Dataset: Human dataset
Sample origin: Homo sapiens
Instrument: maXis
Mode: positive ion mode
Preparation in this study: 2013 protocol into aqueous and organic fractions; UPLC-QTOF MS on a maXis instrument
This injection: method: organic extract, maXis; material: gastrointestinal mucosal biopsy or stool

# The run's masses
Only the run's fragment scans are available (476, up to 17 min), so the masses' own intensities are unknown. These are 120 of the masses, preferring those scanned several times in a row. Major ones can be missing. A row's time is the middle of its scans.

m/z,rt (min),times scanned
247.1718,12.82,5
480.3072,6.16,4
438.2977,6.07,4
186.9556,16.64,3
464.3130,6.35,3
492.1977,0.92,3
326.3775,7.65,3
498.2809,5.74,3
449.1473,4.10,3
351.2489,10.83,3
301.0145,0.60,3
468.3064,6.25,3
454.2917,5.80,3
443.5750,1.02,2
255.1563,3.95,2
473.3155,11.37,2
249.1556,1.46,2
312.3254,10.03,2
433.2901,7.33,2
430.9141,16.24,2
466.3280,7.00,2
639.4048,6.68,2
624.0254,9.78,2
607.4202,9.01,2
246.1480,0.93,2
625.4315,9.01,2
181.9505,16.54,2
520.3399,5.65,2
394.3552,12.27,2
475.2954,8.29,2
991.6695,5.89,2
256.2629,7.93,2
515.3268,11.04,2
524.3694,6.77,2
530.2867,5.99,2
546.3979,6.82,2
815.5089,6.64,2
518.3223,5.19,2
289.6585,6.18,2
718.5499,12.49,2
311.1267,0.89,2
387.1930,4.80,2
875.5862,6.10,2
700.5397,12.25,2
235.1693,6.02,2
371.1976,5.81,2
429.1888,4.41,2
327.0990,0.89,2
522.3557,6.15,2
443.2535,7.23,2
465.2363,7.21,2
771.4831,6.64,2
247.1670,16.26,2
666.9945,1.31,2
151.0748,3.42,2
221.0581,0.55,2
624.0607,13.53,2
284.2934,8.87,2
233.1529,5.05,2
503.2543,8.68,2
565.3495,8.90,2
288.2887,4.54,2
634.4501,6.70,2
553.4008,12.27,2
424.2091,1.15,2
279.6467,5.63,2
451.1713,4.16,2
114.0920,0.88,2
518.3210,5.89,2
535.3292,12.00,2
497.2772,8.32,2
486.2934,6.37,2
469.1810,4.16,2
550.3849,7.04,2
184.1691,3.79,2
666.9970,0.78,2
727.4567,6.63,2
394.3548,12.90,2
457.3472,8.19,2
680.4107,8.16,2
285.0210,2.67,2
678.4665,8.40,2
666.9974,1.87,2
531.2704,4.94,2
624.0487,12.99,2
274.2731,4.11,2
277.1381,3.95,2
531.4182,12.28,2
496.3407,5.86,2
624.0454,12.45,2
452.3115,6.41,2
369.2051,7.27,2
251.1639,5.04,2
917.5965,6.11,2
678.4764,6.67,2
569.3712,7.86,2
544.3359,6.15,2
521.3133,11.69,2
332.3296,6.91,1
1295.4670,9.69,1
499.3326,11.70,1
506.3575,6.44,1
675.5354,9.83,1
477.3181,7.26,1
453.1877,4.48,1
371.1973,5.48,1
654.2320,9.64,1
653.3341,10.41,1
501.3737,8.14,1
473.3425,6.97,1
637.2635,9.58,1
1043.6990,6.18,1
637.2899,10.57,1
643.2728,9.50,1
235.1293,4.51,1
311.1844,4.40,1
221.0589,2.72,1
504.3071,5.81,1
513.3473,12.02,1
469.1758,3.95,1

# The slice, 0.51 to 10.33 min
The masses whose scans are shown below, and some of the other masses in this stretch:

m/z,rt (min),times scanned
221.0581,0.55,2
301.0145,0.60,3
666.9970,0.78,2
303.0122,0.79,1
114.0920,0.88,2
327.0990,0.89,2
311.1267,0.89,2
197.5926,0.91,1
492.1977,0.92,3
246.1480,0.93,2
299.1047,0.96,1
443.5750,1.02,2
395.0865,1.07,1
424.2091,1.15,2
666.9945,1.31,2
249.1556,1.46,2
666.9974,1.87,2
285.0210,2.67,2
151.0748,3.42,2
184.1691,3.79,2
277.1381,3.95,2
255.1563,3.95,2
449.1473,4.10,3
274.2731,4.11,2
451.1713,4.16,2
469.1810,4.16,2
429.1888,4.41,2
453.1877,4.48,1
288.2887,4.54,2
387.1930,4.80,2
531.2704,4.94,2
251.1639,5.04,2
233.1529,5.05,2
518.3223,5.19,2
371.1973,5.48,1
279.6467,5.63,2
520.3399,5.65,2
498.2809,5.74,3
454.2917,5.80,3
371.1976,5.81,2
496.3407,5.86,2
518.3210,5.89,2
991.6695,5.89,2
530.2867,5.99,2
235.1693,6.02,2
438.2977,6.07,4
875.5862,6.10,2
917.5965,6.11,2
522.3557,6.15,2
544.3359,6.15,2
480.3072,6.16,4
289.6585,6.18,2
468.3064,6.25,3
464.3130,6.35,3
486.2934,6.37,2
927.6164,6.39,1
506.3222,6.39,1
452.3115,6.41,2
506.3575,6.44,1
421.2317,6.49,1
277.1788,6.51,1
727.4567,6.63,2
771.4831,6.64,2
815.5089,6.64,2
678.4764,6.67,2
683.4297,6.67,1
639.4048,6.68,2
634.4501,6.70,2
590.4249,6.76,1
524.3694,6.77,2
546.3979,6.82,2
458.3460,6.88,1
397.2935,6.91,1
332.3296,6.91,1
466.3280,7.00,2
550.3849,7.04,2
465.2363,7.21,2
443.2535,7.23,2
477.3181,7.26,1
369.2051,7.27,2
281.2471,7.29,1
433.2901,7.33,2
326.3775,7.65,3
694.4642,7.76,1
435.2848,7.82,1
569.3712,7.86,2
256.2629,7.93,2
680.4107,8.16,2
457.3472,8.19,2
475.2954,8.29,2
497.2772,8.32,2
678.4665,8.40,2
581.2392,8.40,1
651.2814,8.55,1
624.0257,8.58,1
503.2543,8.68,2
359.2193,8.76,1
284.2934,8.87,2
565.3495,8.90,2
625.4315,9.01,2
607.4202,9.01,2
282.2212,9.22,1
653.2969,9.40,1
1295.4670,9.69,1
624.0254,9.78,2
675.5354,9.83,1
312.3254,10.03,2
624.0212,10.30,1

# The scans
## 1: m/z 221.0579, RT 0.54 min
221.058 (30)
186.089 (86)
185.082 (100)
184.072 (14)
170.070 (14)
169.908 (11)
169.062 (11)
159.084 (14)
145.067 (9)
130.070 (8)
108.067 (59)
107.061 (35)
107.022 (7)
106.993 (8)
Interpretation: Likely formula C10H9ClN4 ([M+H]+, ion C10H10ClN4+). Confidence 0.80.
Peaks: 107.061: C6H7N2+ (loss of C4H3ClN2) | 170.070: C10H8N3+ (loss of H2ClN) | 185.082: C10H9N4+ (loss of HCl) | 221.058: precursor

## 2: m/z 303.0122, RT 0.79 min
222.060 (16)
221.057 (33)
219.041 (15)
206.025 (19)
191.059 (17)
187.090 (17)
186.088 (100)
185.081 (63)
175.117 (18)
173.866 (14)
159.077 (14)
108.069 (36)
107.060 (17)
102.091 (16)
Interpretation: Tentative formulas, best first: C10H12ClN4OS2+ 0.08. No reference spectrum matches.

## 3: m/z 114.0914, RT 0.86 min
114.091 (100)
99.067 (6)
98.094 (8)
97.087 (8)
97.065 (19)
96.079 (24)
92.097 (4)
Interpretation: Tentative composition C6H12NO+. This scan alone may not settle the call.

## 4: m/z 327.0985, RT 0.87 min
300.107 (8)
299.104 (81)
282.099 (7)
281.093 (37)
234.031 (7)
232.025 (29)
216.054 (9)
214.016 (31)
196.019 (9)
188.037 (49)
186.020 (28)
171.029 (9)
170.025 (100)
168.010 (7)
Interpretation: Neutral losses: CO to 299.104, CH2O2 to 281.093. Tentative formulas, best first: C14H19N2O5S+ 0.16. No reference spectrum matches.

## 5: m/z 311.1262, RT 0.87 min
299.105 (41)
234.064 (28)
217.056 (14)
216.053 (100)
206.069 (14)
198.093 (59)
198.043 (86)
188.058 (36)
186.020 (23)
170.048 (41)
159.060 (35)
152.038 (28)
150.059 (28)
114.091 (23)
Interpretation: No formula scored well. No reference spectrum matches.

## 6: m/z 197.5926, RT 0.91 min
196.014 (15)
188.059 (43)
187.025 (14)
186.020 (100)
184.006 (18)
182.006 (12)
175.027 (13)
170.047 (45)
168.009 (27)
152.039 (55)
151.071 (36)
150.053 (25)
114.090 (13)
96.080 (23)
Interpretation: No formula scored well. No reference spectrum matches.

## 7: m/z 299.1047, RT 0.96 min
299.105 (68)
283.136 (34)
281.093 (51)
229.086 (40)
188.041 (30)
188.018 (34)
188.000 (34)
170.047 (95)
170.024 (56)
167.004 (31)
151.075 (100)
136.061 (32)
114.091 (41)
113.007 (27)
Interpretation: Neutral losses: H2O to 281.093. Tentative formulas, best first: C13H19N2O4S+ 0.25. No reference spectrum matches.

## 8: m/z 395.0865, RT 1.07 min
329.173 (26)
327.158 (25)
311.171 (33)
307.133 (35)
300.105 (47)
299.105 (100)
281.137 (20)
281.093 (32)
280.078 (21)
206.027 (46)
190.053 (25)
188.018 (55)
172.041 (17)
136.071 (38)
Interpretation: No formula scored well. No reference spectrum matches.

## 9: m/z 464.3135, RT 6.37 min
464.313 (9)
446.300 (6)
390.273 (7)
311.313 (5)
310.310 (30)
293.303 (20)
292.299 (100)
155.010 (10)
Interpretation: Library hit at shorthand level: LPE O-18:2 | C23H46NO6P | [M+H]+.
Peaks: 155.010: C3H8O5P+ | 292.299: C20H38N+ (loss of C3H9O6P) | 310.310: C20H40NO+ (loss of C3H7O5P) | 390.273: C20H41NO4P+ (loss of C3H6O2) | 446.300: C23H45NO5P+ (loss of H2O) | 464.313: precursor

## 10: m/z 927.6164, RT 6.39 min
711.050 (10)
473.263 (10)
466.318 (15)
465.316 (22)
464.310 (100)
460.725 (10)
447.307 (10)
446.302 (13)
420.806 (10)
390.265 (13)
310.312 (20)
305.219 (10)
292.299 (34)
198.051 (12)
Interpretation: Comes out with scan 9, and the two masses fit one molecule, C23H46NO6P, as [M+H]+ there and [2M+H]+ here. So this ion is probably C46H93N2O12P2+.
Peaks: 198.051: C5H13NO5P+ | 292.299: C20H38N+ | 305.219: C18H29N2O2+

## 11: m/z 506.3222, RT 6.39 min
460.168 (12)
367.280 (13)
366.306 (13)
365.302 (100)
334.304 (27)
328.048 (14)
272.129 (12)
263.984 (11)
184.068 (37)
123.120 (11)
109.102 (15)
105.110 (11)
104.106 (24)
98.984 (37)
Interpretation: The ion is C25H49NO7P+.

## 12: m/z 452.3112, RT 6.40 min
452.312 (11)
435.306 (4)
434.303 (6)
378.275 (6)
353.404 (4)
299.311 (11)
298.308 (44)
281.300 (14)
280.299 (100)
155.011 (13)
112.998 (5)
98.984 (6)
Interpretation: A weak lead: LPE O-17:1, C22H46NO6P, [M+H]+. Confidence 0.60.
Peaks: 98.984: H4O4P+ | 280.299: C19H38N+ (loss of C3H9O6P) | 298.308: C19H40NO+ (loss of C3H7O5P) | 378.275: C19H41NO4P+ (loss of C3H6O2) | 434.303: C22H45NO5P+ (loss of H2O) | 452.312: precursor

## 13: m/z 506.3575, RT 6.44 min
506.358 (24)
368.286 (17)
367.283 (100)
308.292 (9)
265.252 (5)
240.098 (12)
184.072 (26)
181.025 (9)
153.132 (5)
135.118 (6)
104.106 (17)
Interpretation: The ion is C26H53NO6P+.

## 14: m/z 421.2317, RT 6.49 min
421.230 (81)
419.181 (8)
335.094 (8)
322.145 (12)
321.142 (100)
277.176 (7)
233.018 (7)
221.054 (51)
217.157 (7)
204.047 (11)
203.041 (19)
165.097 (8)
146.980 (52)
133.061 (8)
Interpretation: Tentatively Tri(butoxyethyl)phosphate, CCCCOCCOP(=O)(OCCOCCCC)OCCOCCCC (C18H39O7P, [M+Na]+). Confidence 0.58. Class: Organic phosphoric acids and derivatives.
Possible structures for C18H39O7P [M+Na]+ (probability): 0.64 Tri(butoxyethyl)phosphate, CCCCOCCOP(=O)(OCCOCCCC)OCCOCCCC | 0.36 something else
Peaks: 146.980: C2H5NaO4P+ | 221.054: C6H15NaO5P+ | 321.142: C12H27NaO6P+ (loss of C6H12O) | 421.230: precursor

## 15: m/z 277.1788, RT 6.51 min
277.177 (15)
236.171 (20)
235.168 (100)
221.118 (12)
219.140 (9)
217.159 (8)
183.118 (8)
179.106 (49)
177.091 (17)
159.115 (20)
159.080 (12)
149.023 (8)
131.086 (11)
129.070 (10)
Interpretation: Likely formula C17H24O3 ([M+H]+, ion C17H25O3+). Confidence 0.83.
Possible structures for C17H24O3 [M+H]+ (probability): 0.08 C=C1C(C2C(CCC(C)=O)C2(C)C)=CCC1OC(C)=O | 0.03 (6-tert-butyl-2,2,4-trimethyl-3H-1-benzofuran-5-yl) acetate, CC(=O)Oc1c(C(C)(C)C)cc2c(c1C)CC(C)(C)O2 | 0.03 (3,6-ditert-butyl-2-formylphenyl) acetate, CC(=O)Oc1c(C(C)(C)C)ccc(C(C)(C)C)c1C=O | 0.86 something else
Peaks: 129.070: C10H9+ (loss of C7H16O3) | 131.086: C10H11+ (loss of C7H14O3) | 149.023: C8H5O3+ (loss of C9H20) | 159.080: C11H11O+ (loss of C6H14O2) | 177.091: C11H13O2+ (loss of C6H12O) | 179.106: C11H15O2+ (loss of C6H10O) | 217.159: C15H21O+ (loss of C2H4O2) | 221.118: C13H17O3+ (loss of C4H8) | 235.168: C15H23O2+ (loss of C2H2O) | 277.177: precursor

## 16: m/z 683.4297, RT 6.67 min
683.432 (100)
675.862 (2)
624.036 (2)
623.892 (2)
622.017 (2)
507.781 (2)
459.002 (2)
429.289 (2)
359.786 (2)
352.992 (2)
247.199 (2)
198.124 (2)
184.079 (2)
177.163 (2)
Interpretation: Tentative composition C35H64NaO11+. Another ion of the same compound would help confirm this.

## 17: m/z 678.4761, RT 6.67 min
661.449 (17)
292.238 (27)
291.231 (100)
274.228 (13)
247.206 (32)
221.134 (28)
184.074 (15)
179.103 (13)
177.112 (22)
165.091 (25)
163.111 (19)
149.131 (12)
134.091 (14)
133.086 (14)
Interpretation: Tentatively CCCCCCCCCc1ccc(OCCOCCOCCOCCOCCOCCOCCOCCOCCOCCO)cc1 or a related isomer (C35H64O11, [M+NH4]+). Confidence 0.50.
Possible structures for C35H64O11 [M+NH4]+ (probability): 0.40 CCCCCCCCCc1ccc(OCCOCCOCCOCCOCCOCCOCCOCCOCCOCCO)cc1 | 0.10 CCCCCCCCCc1ccccc1OCCOCCOCCOCCOCCOCCOCCOCCOCCOCCO | 0.50 something else
Peaks: 133.086: C6H13O3+ | 149.131: C11H17+ | 163.111: C11H15O+ | 165.091: C10H13O2+ | 177.112: C8H17O4+ | 247.206: C17H27O+ | 291.231: C19H31O2+ | 661.449: C35H65O11+ (loss of NH3)

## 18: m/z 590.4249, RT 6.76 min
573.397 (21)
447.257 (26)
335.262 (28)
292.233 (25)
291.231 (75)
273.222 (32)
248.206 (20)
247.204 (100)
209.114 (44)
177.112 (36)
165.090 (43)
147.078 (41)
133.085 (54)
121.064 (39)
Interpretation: Tentatively CCCCCCCCCc1ccc(OCCOCCOCCOCCOCCOCCOCCOCCO)cc1 or a related isomer (C31H56O9, [M+NH4]+). Confidence 0.52. Class: Benzene and substituted derivatives.
Possible structures for C31H56O9 [M+NH4]+ (probability): 0.19 CCCCCCC(C)(C)c1ccc(OCCOCCOCCOCCOCCOCCOCCOCCO)cc1 | 0.19 CCCCCCCCCc1ccc(OCCOCCOCCOCCOCCOCCOCCOCCO)cc1 | 0.62 something else
Peaks: 121.064: C8H9O+ | 165.090: C10H13O2+ | 247.204: C17H27O+ | 273.222: C19H29O+ | 291.231: C19H31O2+ | 447.257: C22H39O9+ (loss of C9H21N) | 573.397: C31H57O9+ (loss of NH3)

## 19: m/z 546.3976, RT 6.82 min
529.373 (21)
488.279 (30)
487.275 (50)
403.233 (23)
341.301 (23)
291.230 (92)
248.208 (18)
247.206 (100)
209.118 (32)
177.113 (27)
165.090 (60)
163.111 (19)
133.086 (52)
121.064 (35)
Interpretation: Tentative composition C29H56NO8+. This scan alone may not settle the call. Confidence 0.72.
Possible structures for C29H52O8 [M+NH4]+ (probability): 0.27 CCCCCCCCCc1ccc(OCCOCCOCCOCCOCCOCCOCCO)cc1 | 0.73 something else
Peaks: 121.064: C8H9O+ | 163.111: C11H15O+ | 165.090: C10H13O2+ | 209.118: C12H17O3+ | 247.206: C17H27O+ | 291.230: C19H31O2+ | 403.233: C20H35O8+ (loss of C9H21N) | 529.373: C29H53O8+ (loss of NH3)

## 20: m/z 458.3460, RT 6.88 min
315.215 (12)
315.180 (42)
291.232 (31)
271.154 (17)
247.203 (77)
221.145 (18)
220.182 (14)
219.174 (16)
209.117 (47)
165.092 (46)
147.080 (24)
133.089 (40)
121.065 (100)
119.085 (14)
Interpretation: Tentative composition C25H48NO6+. Confidence 0.83.
Peaks: 119.085: C9H11+ | 121.065: C8H9O+ | 147.080: C10H11O+ | 209.117: C12H17O3+ | 219.174: C15H23O+ | 247.203: C17H27O+ | 271.154: C14H23O5+ (loss of C11H25NO) | 315.180: C16H27O6+ (loss of C9H21N) | 315.215: C17H31O5+ (loss of C8H17NO)

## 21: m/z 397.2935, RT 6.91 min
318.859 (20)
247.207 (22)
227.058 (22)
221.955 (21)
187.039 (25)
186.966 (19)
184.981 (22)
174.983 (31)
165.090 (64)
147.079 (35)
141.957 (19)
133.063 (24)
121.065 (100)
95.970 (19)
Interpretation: Tentative composition C23H41O5+. Some main peaks are unassigned, so the spectrum may be mixed.

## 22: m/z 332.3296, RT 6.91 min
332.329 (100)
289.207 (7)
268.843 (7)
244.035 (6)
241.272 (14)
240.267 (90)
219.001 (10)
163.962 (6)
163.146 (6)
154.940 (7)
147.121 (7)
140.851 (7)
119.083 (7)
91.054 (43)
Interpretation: Tentatively Benzyl-dimethyl-tetradecylammonium, CCCCCCCCCCCCCC[N+](C)(C)Cc1ccccc1 or a related isomer (C23H42N, [M]+). Confidence 0.58. Class: Benzene and substituted derivatives.
Peaks: 91.054: C7H7+ | 163.146: C12H19+ (loss of C11H23N) | 240.267: C16H34N+ (loss of C7H8) | 332.329: precursor

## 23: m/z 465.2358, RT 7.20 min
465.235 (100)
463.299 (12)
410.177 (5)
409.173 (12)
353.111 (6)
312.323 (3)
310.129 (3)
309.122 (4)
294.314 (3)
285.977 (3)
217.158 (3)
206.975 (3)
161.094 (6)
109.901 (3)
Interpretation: Neutral losses: C4H8 to 409.173. No formula scored well. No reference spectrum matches.

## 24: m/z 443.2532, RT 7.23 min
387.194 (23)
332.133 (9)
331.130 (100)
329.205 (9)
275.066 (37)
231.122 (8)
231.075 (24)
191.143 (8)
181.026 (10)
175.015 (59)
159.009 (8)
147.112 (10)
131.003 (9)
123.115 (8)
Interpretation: Tentative composition C25H35N2O5+. Confidence 0.57.
Peaks: 147.112: C6H15N2O2+ | 191.143: C13H19O+ | 231.075: C12H11N2O3+ | 231.122: C11H19O5+ | 275.066: C13H11N2O5+ (loss of C12H24) | 329.205: C16H29N2O5+ (loss of C9H6) | 331.130: C17H19N2O5+ (loss of C8H16)

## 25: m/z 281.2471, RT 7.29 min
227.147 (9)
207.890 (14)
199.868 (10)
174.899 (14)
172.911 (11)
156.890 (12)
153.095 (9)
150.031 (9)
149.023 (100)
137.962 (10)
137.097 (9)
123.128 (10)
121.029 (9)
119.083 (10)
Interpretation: Tentative composition C18H33O2+. This scan alone may not settle the call. Some main peaks are unassigned, so the spectrum may be mixed.

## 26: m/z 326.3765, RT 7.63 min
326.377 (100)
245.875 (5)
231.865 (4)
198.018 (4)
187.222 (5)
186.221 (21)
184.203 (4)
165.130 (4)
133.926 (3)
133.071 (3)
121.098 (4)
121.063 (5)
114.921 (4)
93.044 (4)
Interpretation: Tentatively Didecyl-dimethylammonium, CCCCCCCCCC[N+](C)(C)CCCCCCCCCC or a related isomer (C22H48N, [M]+).

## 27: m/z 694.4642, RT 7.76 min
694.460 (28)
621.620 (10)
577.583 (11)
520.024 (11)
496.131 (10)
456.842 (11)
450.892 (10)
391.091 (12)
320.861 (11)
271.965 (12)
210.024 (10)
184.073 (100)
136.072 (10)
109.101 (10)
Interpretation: A weak lead: PS 29:0, C35H68NO10P, [M+H]+. Confidence 0.59.
Peaks: 109.101: C8H13+ | 184.073: C5H15NO4P+ | 694.460: precursor

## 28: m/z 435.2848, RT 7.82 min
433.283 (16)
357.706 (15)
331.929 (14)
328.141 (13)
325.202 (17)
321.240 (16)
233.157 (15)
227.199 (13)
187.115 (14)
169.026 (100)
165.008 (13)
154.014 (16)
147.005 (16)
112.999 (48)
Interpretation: Tentative composition C24H39N2O5+. Some main peaks are unassigned, so the spectrum may be mixed.

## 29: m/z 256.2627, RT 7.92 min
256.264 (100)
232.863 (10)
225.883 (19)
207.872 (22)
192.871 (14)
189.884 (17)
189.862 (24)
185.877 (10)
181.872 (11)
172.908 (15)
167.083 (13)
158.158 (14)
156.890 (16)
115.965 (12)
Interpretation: Tentative composition C16H34NO+. This scan alone may not settle the call. Some main peaks are unassigned, so the spectrum may be mixed.

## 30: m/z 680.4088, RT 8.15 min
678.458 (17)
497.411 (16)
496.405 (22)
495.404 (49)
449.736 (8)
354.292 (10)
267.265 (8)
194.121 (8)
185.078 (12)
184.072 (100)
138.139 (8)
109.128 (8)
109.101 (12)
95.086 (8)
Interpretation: A weak lead: PS 27:1;O, C33H62NO11P, [M+H]+. This scan alone may not settle the call. Confidence 0.62.
Peaks: 95.086: C7H11+ | 109.101: C8H13+ | 184.072: C5H15NO4P+ | 495.404: C30H55O5+ (loss of C3H8NO6P) | 497.411: C30H58O3P+ (loss of C3H5NO8)

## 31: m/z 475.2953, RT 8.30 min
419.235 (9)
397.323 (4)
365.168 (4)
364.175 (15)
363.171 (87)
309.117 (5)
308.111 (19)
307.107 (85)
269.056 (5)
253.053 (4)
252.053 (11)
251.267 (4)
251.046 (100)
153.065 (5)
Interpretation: Likely formula C28H43O4P ([M+H]+, ion C28H44O4P+). Confidence 0.87.
Peaks: 307.107: C16H20O4P+ (loss of C12H24) | 363.171: C20H28O4P+ (loss of C8H16) | 419.235: C24H36O4P+ (loss of C4H8)

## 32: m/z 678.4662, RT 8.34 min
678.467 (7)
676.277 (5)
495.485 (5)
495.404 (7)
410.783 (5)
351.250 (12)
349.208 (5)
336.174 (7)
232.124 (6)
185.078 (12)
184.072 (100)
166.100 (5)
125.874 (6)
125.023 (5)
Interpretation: Likely the lipid PC 27:1;O (C35H68NO9P, [M+H]+). This scan alone may not settle the call. Confidence 0.75.
Peaks: 125.023: C6H5O3+ | 184.072: C5H15NO4P+ | 351.250: C21H35O4+ | 495.404: C30H55O5+ (loss of C5H14NO4P) | 678.467: precursor

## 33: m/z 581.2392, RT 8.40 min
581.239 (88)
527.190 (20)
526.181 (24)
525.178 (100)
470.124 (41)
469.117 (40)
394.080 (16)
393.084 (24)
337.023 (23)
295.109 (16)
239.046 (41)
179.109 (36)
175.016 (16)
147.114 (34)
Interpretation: Neutral losses: C4H8 to 525.178. No formula scored well. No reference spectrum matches.

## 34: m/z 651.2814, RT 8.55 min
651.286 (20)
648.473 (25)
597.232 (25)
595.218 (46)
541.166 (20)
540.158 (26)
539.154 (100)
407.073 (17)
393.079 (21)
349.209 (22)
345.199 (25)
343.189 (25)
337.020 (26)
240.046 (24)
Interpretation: Neutral losses: C4H8 to 595.218. No formula scored well. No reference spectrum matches.

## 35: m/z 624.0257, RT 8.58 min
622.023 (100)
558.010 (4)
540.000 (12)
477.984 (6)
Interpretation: Reads as inorganic or metal-containing ion. This scan alone may not settle the call. Confidence 0.60.

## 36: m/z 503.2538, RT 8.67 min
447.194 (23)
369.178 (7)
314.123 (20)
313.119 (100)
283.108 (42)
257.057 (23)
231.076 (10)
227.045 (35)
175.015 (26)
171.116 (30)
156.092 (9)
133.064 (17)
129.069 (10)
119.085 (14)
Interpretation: Tentative composition C28H40O6P+. Confidence 0.52.
Peaks: 119.085: C9H11+ | 129.069: C10H9+ | 133.064: C9H9O+ | 171.116: C13H15+ | 175.015: C6H8O4P+ | 227.045: C10H12O4P+ | 231.076: C10H16O4P+ | 283.108: C14H20O4P+ | 313.119: C15H22O5P+ (loss of C13H18O) | 447.194: C24H32O6P+ (loss of C4H8)

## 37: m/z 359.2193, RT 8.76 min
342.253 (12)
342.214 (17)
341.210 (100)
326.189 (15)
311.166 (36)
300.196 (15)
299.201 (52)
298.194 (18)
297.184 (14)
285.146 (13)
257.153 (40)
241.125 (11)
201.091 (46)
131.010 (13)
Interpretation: Tentative composition C22H31O4+. Confidence 0.84.
Peaks: 201.091: C13H13O2+ (loss of C9H18O2) | 257.153: C17H21O2+ (loss of C5H10O2) | 285.146: C18H21O3+ (loss of C4H10O) | 297.184: C20H25O2+ (loss of C2H6O2) | 299.201: C20H27O2+ (loss of C2H4O2) | 341.210: C22H29O3+ (loss of H2O)

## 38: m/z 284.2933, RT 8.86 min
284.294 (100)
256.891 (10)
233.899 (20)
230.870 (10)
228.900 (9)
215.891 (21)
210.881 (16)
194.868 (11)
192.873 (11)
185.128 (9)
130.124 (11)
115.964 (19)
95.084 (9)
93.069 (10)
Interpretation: Tentative composition C18H38NO+. Some main peaks are unassigned, so the spectrum may be mixed.

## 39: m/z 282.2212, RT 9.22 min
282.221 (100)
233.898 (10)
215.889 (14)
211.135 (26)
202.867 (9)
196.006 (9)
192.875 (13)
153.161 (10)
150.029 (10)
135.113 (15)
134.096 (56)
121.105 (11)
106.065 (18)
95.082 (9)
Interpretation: Likely formula C20H27N ([M+H]+, ion C20H28N+).

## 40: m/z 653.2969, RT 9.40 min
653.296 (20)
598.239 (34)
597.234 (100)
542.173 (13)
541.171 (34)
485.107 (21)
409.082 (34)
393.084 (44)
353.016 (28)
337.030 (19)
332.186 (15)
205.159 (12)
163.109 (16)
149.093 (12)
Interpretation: Neutral losses: C4H8 to 597.234. No formula scored well. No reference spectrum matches.

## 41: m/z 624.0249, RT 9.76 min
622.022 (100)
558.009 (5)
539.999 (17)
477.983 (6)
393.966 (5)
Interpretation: Reads as inorganic or metal-containing ion. This scan alone may not settle the call. Confidence 0.61.

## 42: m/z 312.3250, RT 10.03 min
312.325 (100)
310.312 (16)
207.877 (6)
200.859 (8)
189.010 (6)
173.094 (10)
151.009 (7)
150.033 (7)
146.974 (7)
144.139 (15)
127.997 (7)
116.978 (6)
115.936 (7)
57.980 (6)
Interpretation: Tentative composition C20H42NO+.

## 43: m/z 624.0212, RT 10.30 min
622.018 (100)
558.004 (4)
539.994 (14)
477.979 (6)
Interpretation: Reads as inorganic or metal-containing ion. This scan alone may not settle the call. Confidence 0.78.

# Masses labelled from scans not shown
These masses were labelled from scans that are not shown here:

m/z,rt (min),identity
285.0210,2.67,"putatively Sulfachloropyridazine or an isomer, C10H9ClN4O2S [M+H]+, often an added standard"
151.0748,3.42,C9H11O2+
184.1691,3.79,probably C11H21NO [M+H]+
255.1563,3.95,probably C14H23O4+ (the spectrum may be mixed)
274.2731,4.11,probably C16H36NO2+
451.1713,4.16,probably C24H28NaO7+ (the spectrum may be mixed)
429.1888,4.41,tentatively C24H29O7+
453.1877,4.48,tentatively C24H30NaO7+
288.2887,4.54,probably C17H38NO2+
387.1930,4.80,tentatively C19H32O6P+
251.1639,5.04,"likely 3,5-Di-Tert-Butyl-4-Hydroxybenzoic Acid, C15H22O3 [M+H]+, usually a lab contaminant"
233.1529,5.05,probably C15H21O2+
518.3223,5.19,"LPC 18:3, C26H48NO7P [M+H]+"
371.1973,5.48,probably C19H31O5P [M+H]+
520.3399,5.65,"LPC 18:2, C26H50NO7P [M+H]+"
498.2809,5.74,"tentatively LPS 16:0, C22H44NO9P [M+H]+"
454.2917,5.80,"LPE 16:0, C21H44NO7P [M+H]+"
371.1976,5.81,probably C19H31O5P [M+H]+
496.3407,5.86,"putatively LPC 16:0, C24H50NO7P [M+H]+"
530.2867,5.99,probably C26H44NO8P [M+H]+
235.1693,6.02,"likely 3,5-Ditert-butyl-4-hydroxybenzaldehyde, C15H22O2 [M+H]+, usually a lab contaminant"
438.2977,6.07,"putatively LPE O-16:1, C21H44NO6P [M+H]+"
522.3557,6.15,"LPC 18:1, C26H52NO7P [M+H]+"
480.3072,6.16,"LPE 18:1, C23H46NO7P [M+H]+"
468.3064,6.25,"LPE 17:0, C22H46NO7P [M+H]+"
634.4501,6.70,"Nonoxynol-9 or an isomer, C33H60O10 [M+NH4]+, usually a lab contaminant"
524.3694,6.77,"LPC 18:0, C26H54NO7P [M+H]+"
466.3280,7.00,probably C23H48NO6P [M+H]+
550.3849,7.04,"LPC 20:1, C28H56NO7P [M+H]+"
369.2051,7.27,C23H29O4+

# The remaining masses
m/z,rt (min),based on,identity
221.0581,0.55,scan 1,probably C10H9ClN4 [M+H]+
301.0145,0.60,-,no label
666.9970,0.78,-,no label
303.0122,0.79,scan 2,no label
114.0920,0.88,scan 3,tentatively C6H12NO+
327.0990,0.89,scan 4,no label
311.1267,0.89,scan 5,no label
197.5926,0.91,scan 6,no label
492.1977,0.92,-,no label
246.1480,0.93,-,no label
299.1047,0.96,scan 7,no label
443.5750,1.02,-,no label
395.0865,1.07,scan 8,no label
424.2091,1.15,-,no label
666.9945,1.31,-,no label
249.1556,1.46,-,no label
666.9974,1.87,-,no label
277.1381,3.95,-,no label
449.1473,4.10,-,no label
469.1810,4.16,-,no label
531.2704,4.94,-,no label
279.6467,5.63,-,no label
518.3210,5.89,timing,probably [M+Na]+ of the molecule that gives 496.3407 (putatively LPC 16:0)
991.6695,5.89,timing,probably [2M+H]+ of the molecule that gives 496.3407 (putatively LPC 16:0)
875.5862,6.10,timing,probably [2M+H]+ of the molecule that gives 438.2977 (putatively LPE O-16:1)
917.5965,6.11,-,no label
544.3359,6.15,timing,probably [M+Na]+ of the molecule that gives 522.3557 (LPC 18:1)
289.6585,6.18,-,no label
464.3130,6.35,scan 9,"putatively LPE O-18:2, C23H46NO6P [M+H]+"
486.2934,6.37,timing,probably [M+Na]+ of the molecule that gives 464.3130 (putatively LPE O-18:2)
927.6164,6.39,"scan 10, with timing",probably [2M+H]+ of the molecule that gives 464.3130 (putatively LPE O-18:2)
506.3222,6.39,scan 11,probably C25H49NO7P+
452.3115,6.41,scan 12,"tentatively LPE O-17:1, C22H46NO6P [M+H]+"
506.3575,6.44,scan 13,probably C26H53NO6P+
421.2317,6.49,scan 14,"tentatively Tri(butoxyethyl)phosphate, C18H39O7P [M+Na]+, usually a lab contaminant"
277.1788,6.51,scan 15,probably C17H24O3 [M+H]+
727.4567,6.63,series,"likely an ethoxylated polymer, one of a series 44.026 Da apart in neutral mass"
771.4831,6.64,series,"likely an ethoxylated polymer, one of a series 44.026 Da apart in neutral mass"
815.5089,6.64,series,"likely an ethoxylated polymer, one of a series 44.026 Da apart in neutral mass"
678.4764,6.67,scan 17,"tentatively CCCCCCCCCc1ccc(OCCOCCOCCOCCOCCOCCOCCOCCOCCOCCO)cc1 or an isomer, C35H64O11 [M+NH4]+, usually a lab contaminant"
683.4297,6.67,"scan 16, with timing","probably [M+Na]+ of the molecule that gives 678.4764 (C35H64O11), usually a lab contaminant"
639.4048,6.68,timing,"probably [M+Na]+ of the molecule that gives 634.4501 (Nonoxynol-9 or an isomer), usually a lab contaminant"
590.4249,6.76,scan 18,"tentatively CCCCCCCCCc1ccc(OCCOCCOCCOCCOCCOCCOCCOCCO)cc1 or an isomer, C31H56O9 [M+NH4]+, usually a lab contaminant"
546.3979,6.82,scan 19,"tentatively C29H56NO8+, in a PEG-type series, so probably a contaminant"
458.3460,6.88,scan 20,"tentatively C25H48NO6+, in a PEG-type series, so probably a contaminant"
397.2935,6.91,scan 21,tentatively C23H41O5+ (the spectrum may be mixed)
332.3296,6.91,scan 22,"tentatively Benzyl-dimethyl-tetradecylammonium or an isomer, C23H42N [M]+, usually a lab contaminant"
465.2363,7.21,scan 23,no label
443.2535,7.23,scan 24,tentatively C25H35N2O5+
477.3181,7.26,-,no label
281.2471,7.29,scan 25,tentatively C18H33O2+ (the spectrum may be mixed)
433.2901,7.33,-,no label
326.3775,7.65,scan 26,"tentatively Didecyl-dimethylammonium or an isomer, C22H48N [M]+, usually a lab contaminant"
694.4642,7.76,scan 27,"tentatively PS 29:0, C35H68NO10P [M+H]+"
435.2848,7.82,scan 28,tentatively C24H39N2O5+ (the spectrum may be mixed)
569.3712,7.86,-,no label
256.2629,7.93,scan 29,tentatively C16H34NO+ (the spectrum may be mixed)
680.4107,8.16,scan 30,"tentatively PS 27:1;O, C33H62NO11P [M+H]+"
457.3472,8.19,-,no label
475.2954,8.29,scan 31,probably C28H43O4P [M+H]+
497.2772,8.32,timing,probably [M+Na]+ of the molecule that gives 475.2954 (C28H43O4P)
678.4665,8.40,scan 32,"likely PC 27:1;O, C35H68NO9P [M+H]+"
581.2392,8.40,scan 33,no label
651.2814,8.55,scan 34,no label
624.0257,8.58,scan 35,probably an inorganic or metal-containing ion
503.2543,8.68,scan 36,tentatively C28H40O6P+
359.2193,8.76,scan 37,tentatively C22H31O4+
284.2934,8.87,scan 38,tentatively C18H38NO+ (the spectrum may be mixed)
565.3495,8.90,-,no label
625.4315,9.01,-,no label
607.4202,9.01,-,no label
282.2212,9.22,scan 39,probably C20H27N [M+H]+
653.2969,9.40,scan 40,no label
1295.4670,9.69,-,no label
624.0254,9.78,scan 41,probably an inorganic or metal-containing ion
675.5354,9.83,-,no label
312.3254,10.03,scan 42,tentatively C20H42NO+
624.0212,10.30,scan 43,probably an inorganic or metal-containing ion

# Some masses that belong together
- At 5.86 min, 3 masses probably come from one molecule, putatively LPC 16:0 (C24H50NO7P): 496.3407 [M+H]+, 518.3210 [M+Na]+ and 991.6695 [2M+H]+.
- At 6.07 min, 2 masses probably come from one molecule, putatively LPE O-16:1 (C21H44NO6P): 438.2977 [M+H]+ and 875.5862 [2M+H]+.
- At 6.15 min, 2 masses probably come from one molecule, LPC 18:1 (C26H52NO7P): 522.3557 [M+H]+ and 544.3359 [M+Na]+.
- At 6.35 min, 3 masses probably come from one molecule, putatively LPE O-18:2 (C23H46NO6P): 464.3130 [M+H]+, 486.2934 [M+Na]+ and 927.6164 [2M+H]+.
- At 6.67 min, 2 masses probably come from one molecule, tentatively CCCCCCCCCc1ccc(OCCOCCOCCOCCOCCOCCOCCOCCOCCOCCO)cc1 or an isomer (C35H64O11), usually a lab contaminant: 678.4764 [M+NH4]+ and 683.4297 [M+Na]+.
- At 6.70 min, 2 masses probably come from one molecule, Nonoxynol-9 or an isomer (C33H60O10), usually a lab contaminant: 634.4501 [M+NH4]+ and 639.4048 [M+Na]+.
- At 8.29 min, 2 masses probably come from one molecule, C28H43O4P: 475.2954 [M+H]+ and 497.2772 [M+Na]+.